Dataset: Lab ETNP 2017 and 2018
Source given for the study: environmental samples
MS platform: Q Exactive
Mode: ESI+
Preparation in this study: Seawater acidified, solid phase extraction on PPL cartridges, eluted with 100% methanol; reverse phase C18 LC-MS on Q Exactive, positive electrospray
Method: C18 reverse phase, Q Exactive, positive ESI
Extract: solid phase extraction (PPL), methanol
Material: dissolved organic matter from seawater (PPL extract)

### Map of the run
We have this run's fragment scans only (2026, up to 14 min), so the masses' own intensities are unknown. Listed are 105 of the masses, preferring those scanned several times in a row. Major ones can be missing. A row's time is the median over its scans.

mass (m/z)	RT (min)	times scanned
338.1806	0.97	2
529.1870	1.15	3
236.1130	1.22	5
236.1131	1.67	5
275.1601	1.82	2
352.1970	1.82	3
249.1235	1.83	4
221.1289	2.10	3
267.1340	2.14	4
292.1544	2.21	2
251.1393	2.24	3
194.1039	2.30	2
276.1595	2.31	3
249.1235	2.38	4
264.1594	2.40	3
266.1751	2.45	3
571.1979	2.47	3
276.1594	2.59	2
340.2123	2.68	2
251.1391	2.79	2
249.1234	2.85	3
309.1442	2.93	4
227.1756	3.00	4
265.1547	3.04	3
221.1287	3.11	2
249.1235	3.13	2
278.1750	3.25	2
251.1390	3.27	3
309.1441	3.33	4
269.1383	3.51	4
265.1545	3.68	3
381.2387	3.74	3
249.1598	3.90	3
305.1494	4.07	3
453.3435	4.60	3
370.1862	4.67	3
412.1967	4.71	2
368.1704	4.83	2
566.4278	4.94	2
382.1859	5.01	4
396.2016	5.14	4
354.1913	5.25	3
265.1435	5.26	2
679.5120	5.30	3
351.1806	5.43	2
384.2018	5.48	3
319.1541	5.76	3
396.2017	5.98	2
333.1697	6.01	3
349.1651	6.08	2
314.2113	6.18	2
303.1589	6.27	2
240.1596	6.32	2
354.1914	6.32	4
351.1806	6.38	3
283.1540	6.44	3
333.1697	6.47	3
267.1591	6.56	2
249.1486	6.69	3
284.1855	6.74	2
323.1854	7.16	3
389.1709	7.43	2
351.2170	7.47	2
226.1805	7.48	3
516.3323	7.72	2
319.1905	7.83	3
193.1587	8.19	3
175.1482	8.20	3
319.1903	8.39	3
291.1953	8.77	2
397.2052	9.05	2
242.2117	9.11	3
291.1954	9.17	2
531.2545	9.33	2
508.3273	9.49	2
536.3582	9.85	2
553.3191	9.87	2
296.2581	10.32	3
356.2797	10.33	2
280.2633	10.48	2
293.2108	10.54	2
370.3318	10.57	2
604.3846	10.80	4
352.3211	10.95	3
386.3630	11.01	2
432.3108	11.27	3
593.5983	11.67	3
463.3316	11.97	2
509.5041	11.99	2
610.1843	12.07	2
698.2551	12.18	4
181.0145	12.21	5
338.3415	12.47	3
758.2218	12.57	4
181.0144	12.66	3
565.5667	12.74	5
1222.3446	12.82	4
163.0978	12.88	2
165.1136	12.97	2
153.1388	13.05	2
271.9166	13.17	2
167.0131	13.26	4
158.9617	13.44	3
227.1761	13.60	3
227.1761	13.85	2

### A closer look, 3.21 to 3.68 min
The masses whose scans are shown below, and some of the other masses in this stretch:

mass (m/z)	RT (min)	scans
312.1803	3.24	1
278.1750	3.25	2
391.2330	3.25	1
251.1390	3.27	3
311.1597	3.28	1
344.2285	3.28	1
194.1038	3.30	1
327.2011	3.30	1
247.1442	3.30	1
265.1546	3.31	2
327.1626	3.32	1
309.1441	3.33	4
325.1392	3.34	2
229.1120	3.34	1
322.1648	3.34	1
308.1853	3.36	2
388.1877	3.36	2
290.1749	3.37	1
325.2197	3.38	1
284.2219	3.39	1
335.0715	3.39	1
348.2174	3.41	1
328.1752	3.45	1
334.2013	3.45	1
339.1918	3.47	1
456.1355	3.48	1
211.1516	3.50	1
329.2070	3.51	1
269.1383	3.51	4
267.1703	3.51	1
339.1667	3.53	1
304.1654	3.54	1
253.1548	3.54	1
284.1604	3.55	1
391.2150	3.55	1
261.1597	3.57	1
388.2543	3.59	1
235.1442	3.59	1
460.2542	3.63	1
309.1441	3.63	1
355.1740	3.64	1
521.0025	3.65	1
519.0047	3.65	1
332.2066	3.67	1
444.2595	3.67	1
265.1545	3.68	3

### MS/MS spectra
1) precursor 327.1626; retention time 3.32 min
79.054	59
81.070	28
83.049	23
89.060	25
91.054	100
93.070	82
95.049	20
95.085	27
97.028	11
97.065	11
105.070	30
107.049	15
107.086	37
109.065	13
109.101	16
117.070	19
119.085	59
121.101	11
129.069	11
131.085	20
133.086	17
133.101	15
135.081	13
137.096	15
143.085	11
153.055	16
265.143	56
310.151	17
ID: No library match. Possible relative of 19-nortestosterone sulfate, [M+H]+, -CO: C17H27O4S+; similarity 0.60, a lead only. Ranked ion formulas (unconfirmed): C17H27O4S+, score 0.85. If right, neutral C17H26O4S, [M+H]+. If C17H27O4S+: fragment formulas: 265.143 C15H21O4+, 153.055 C8H9O3+, 143.085 C11H11+, 137.096 C9H13O+, 135.081 C9H11O+, 131.085 C10H11+, 129.069 C10H9+, 119.085 C9H11+, 117.070 C9H9+, 109.101 C8H13+, 109.065 C7H9O+, 107.086 C8H11+, 107.049 C7H7O+, 105.070 C8H9+, 97.065 C6H9O+, 97.028 C5H5O2+, 95.085 C7H11+, 95.049 C6H7O+, 93.070 C7H9+, 91.054 C7H7+, 83.049 C5H7O+, 81.070 C6H9+, 79.054 C6H7+.

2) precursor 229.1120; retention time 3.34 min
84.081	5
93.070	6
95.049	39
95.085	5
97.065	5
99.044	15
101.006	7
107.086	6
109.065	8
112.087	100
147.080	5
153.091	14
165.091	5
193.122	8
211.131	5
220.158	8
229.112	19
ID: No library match. Ranked ion formulas (unconfirmed): C9H17N4OS+, score 0.24. By mass alone: 153.091 C9H13O2+, 112.087 C5H10N3+, 109.065 C7H9O+, 107.086 C8H11+, 97.065 C6H9O+, 95.085 C7H11+, 95.049 C6H7O+, 93.070 C7H9+.

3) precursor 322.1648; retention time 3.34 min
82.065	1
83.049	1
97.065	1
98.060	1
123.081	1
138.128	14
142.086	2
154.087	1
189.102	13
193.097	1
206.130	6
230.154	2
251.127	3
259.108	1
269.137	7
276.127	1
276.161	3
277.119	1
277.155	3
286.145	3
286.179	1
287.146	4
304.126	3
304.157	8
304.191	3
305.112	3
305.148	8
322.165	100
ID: Tentative composition C17H24NO5+.

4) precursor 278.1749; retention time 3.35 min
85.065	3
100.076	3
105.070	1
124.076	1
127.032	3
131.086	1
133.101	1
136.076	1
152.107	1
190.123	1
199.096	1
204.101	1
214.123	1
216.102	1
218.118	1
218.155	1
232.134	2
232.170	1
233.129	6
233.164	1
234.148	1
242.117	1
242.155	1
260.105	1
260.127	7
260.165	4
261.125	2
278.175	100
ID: Ion formula C16H24NO3+; adduct and structure open.

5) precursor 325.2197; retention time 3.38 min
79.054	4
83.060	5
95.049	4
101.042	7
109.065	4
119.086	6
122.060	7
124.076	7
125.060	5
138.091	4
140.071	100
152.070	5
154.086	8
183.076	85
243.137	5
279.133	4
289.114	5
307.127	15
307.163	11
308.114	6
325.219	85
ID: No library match. Formula: undetermined. By mass alone: 124.076 C7H10NO+, 122.060 C7H8NO+, 119.086 C9H11+, 83.060 C4H7N2+.

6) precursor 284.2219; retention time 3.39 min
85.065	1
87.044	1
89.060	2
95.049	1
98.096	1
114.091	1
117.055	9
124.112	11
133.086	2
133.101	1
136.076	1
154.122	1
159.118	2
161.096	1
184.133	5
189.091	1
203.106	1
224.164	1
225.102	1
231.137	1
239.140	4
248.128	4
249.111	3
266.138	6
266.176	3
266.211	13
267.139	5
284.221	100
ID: Likely formula C16H29NO3 ([M+H]+, ion C16H30NO3+). (p = 0.84).
Annotated peaks:
- 284.221: C16H30NO3+ (precursor)
- 266.211: C16H28NO2+ (loss of H2O)
- 224.164: C13H22NO2+ (loss of C3H8O)
- 184.133: C10H18NO2+
- 154.122: C9H16NO+
- 136.076: C8H10NO+
- 124.112: C8H14N+
- 117.055: C5H9O3+
- 114.091: C6H12NO+
- 98.096: C6H12N+
- 95.049: C6H7O+
- 87.044: C4H7O2+
- 85.065: C5H9O+

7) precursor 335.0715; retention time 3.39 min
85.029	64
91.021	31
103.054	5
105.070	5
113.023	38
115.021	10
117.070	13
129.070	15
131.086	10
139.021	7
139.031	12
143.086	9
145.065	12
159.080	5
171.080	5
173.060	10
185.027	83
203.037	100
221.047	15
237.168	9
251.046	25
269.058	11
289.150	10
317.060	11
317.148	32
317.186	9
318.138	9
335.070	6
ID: Reads as calcium adduct ion (CaC11H21NO6S+). (p = 0.54)

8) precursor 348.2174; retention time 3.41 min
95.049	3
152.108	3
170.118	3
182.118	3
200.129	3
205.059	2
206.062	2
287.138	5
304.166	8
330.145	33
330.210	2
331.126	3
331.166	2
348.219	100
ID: Tentative composition C20H30NO4+. This scan alone may not settle the call.

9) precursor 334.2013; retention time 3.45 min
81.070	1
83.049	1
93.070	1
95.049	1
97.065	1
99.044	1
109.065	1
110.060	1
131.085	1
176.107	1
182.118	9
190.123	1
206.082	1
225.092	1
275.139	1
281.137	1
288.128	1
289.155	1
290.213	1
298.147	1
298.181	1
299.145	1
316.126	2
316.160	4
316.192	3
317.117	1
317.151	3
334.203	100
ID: Tentative composition C19H28NO4+.

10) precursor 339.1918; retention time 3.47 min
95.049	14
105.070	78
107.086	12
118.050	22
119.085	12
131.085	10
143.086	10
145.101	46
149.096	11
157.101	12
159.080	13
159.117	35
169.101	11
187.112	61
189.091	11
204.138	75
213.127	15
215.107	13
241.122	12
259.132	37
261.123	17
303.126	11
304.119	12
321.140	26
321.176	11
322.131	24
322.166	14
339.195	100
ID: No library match. Ranked ion formulas (unconfirmed): C17H27N2O5+, score 0.88. If right, neutral C17H26N2O5, [M+H]+. If C17H27N2O5+: fragment formulas: 322.166 C17H24NO5+, 261.123 C14H17N2O3+, 241.122 C16H17O2+, 215.107 C14H15O2+, 213.127 C15H17O+, 204.138 C13H18NO+, 189.091 C12H13O2+, 187.112 C13H15O+, 169.101 C13H13+, 159.117 C12H15+, 159.080 C11H11O+, 157.101 C12H13+, 149.096 C10H13O+, 143.086 C11H11+, 131.085 C10H11+, 119.085 C9H11+, 118.050 C4H8NO3+, 107.086 C8H11+, 105.070 C8H9+, 95.049 C6H7O+. Neutral losses: NH3 to 322.166.

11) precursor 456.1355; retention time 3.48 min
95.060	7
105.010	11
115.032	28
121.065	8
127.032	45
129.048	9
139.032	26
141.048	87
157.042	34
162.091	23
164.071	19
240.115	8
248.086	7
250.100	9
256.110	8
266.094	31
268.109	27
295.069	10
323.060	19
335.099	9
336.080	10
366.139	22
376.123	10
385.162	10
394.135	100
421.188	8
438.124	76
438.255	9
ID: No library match. Formula: undetermined. Neutral losses: H2O to 438.124. By mass alone: 121.065 C8H9O+, 95.060 C5H7N2+.

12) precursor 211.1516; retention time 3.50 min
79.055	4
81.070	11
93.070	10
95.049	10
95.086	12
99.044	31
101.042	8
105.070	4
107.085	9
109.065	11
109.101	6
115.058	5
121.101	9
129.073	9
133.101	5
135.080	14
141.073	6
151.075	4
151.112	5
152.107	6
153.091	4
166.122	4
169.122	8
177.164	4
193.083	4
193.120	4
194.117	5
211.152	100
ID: Ion formula C13H23S+; adduct and structure open. This scan alone may not settle the call.

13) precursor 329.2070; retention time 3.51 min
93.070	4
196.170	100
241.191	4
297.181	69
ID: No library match. Ranked ion formulas (unconfirmed): C16H29N2O5+, score 0.77. If right, neutral C16H28N2O5, [M+H]+. If C16H29N2O5+: peaks explained: 297.181 C15H25N2O4+, 241.191 C13H25N2O2+, 196.170 C12H22NO+, 93.070 C7H9+. Neutral losses: CH4O to 297.181.

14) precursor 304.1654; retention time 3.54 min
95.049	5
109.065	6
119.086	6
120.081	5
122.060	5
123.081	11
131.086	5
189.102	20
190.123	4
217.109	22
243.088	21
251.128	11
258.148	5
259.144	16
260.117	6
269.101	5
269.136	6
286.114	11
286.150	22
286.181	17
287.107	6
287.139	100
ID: Tentative composition C16H22N3O3+. (p = 0.63).
Annotated peaks:
- 287.139: C16H19N2O3+ (loss of NH3)
- 259.144: C15H19N2O2+ (loss of CH3NO)
- 243.088: C14H13NO3+•
- 217.109: C13H15NO2+•
- 190.123: C12H16NO+
- 189.102: C11H13N2O+
- 131.086: C10H11+
- 123.081: C8H11O+
- 122.060: C7H8NO+
- 120.081: C8H10N+
- 119.086: C9H11+
- 109.065: C7H9O+
- 95.049: C6H7O+

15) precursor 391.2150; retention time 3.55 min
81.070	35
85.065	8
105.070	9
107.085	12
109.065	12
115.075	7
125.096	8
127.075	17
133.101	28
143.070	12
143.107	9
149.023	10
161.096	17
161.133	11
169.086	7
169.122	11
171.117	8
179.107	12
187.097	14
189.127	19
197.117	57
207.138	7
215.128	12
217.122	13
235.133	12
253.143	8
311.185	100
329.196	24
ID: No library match. Ranked ion formulas (unconfirmed): C19H35O6S+, score 0.63. If right, neutral C19H34O6S, [M+H]+. If C19H35O6S+: fragment formulas: 329.196 C17H29O6+, 311.185 C17H27O5+, 253.143 C14H21O4+, 215.128 C11H19O4+, 207.138 C13H19O2+, 197.117 C11H17O3+, 189.127 C13H17O+, 187.097 C9H15O4+, 179.107 C11H15O2+, 171.117 C13H15+, 169.122 C10H17O2+, 169.086 C9H13O3+, 161.133 C12H17+, 161.096 C11H13O+, 149.023 C8H5O3+, 143.107 C8H15O2+, 143.070 C7H11O3+, 127.075 C7H11O2+, 125.096 C8H13O+, 115.075 C6H11O2+, 109.065 C7H9O+, 107.085 C8H11+, 105.070 C8H9+, 85.065 C5H9O+, 81.070 C6H9+.

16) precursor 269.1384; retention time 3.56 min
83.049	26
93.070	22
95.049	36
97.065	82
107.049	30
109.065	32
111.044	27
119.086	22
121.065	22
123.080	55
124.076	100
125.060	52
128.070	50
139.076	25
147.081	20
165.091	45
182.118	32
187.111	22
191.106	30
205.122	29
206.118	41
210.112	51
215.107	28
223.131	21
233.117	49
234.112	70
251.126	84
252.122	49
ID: Likely formula C14H20O5 ([M+H]+, ion C14H21O5+). This scan alone may not settle the call. (p = 0.79).
Annotated peaks:
- 233.117: C14H17O3+ (loss of 2 H2O)
- 215.107: C14H15O2+ (loss of 3 H2O)
- 205.122: C13H17O2+ (loss of CH2O2 + H2O)
- 191.106: C12H15O2+ (loss of C2H6O3)
- 187.111: C13H15O+
- 165.091: C10H13O2+
- 147.081: C10H11O+
- 139.076: C8H11O2+
- 125.060: C7H9O2+
- 123.080: C8H11O+
- 121.065: C8H9O+
- 119.086: C9H11+
- 111.044: C6H7O2+
- 109.065: C7H9O+
- 107.049: C7H7O+
- 97.065: C6H9O+
- 95.049: C6H7O+
- 93.070: C7H9+
- 83.049: C5H7O+

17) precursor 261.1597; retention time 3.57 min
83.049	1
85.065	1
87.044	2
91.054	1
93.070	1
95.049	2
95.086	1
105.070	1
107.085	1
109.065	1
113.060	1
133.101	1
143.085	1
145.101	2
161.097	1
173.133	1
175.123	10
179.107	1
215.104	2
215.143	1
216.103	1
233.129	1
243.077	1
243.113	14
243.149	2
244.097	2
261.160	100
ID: Tentative composition C15H21N2O2+.

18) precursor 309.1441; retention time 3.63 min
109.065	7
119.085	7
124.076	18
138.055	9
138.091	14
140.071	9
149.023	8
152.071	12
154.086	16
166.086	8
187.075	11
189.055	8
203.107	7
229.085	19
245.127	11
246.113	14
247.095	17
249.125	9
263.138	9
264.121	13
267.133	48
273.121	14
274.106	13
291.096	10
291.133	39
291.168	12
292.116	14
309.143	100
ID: Tentative composition C15H21N2O5+. (p = 0.81).
Annotated peaks:
- 309.143: C15H21N2O5+ (precursor)
- 274.106: C15H16NO4+ (loss of H2O + NH3)
- 267.133: C13H19N2O4+ (loss of C2H2O)
- 246.113: C14H16NO3+ (loss of CH5NO2)
- 229.085: C14H13O3+
- 203.107: C13H15O2+
- 189.055: C11H9O3+
- 187.075: C12H11O2+
- 166.086: C9H12NO2+
- 154.086: C8H12NO2+
- 152.071: C8H10NO2+
- 149.023: C8H5O3+
- 140.071: C7H10NO2+
- 138.091: C8H12NO+
- 138.055: C7H8NO2+
- 124.076: C7H10NO+
- 119.085: C9H11+
- 109.065: C7H9O+

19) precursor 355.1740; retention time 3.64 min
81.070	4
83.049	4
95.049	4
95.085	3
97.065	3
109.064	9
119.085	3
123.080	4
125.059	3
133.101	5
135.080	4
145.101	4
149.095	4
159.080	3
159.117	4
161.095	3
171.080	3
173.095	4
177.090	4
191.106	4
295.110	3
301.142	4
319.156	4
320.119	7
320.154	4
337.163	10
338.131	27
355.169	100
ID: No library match. Formula: undetermined. Neutral losses: H2O to 337.163, 3 H2O to 301.142. By mass alone: 159.117 C12H15+, 135.080 C9H11O+, 123.080 C8H11O+, 119.085 C9H11+, 109.064 C7H9O+, 97.065 C6H9O+, 95.085 C7H11+, 95.049 C6H7O+, 83.049 C5H7O+, 81.070 C6H9+.

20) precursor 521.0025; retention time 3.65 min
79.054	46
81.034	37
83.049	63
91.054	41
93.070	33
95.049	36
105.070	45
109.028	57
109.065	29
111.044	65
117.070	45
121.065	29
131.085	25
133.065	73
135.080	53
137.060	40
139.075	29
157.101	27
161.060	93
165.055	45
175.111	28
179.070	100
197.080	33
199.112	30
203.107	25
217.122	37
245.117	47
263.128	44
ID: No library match. Formula: undetermined. By mass alone: 157.101 C12H13+, 139.075 C8H11O2+, 135.080 C9H11O+, 131.085 C10H11+, 121.065 C8H9O+, 117.070 C9H9+, 111.044 C6H7O2+, 109.065 C7H9O+, 109.028 C6H5O2+, 105.070 C8H9+, 95.049 C6H7O+, 93.070 C7H9+, 91.054 C7H7+, 83.049 C5H7O+, 81.034 C5H5O+, 79.054 C6H7+. Possible markers: 91.054 (benzyl or tropylium).

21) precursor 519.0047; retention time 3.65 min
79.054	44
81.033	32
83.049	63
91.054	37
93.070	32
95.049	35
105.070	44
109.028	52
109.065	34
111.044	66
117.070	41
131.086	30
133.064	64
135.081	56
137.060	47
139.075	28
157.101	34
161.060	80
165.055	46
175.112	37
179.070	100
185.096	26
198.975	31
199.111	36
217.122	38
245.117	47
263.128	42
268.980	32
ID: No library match. Ranked ion formulas (unconfirmed): C24H17BrNaO7+, score 0.11. By mass alone: 157.101 C12H13+, 139.075 C8H11O2+, 135.081 C9H11O+, 133.064 C9H9O+, 131.086 C10H11+, 117.070 C9H9+, 111.044 C6H7O2+, 109.065 C7H9O+, 109.028 C6H5O2+, 105.070 C8H9+, 95.049 C6H7O+, 93.070 C7H9+, 91.054 C7H7+, 83.049 C5H7O+, 81.033 C5H5O+, 79.054 C6H7+. Possible markers: 91.054 (benzyl or tropylium).

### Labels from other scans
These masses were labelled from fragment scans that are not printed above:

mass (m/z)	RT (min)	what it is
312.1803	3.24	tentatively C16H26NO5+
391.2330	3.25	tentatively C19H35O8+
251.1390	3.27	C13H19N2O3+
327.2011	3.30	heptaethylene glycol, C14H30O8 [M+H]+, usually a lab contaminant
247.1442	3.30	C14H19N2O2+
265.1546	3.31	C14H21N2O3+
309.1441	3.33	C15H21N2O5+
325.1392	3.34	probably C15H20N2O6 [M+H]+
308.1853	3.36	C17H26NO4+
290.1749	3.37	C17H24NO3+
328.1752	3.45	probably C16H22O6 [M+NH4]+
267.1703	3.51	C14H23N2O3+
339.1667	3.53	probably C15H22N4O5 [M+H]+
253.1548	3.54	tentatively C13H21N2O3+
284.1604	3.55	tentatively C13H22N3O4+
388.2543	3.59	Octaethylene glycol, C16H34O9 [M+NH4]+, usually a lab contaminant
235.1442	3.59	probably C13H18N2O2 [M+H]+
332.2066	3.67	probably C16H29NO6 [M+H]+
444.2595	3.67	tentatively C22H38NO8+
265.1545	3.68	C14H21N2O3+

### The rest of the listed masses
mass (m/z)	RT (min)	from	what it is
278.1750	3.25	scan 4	probably C16H24NO3+
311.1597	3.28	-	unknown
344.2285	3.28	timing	probably [M+NH4]+ of the molecule that gives 327.2011 (heptaethylene glycol), usually a lab contaminant
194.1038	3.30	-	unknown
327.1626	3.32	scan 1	unknown
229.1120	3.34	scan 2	unknown
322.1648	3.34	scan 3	tentatively C17H24NO5+
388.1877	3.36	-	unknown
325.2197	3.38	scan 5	unknown
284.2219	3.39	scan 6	probably C16H29NO3 [M+H]+
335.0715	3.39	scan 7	probably a calcium adduct ion
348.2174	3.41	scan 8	tentatively C20H30NO4+
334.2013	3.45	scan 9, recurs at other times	tentatively C19H28NO4+ (perhaps background, or a peak's tail)
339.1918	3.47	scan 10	unknown
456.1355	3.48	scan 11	unknown
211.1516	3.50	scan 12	probably C13H23S+
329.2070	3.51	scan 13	unknown
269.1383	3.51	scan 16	probably C14H20O5 [M+H]+
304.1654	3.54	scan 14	tentatively C16H22N3O3+
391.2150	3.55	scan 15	unknown
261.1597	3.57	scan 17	tentatively C15H21N2O2+
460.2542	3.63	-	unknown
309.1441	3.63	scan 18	tentatively C15H21N2O5+
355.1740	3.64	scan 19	unknown
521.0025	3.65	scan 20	unknown
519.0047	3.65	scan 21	unknown

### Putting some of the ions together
- At 3.30 min, 2 masses probably come from one molecule, heptaethylene glycol (C14H30O8), usually a lab contaminant: 327.2011 [M+H]+ and 344.2285 [M+NH4]+.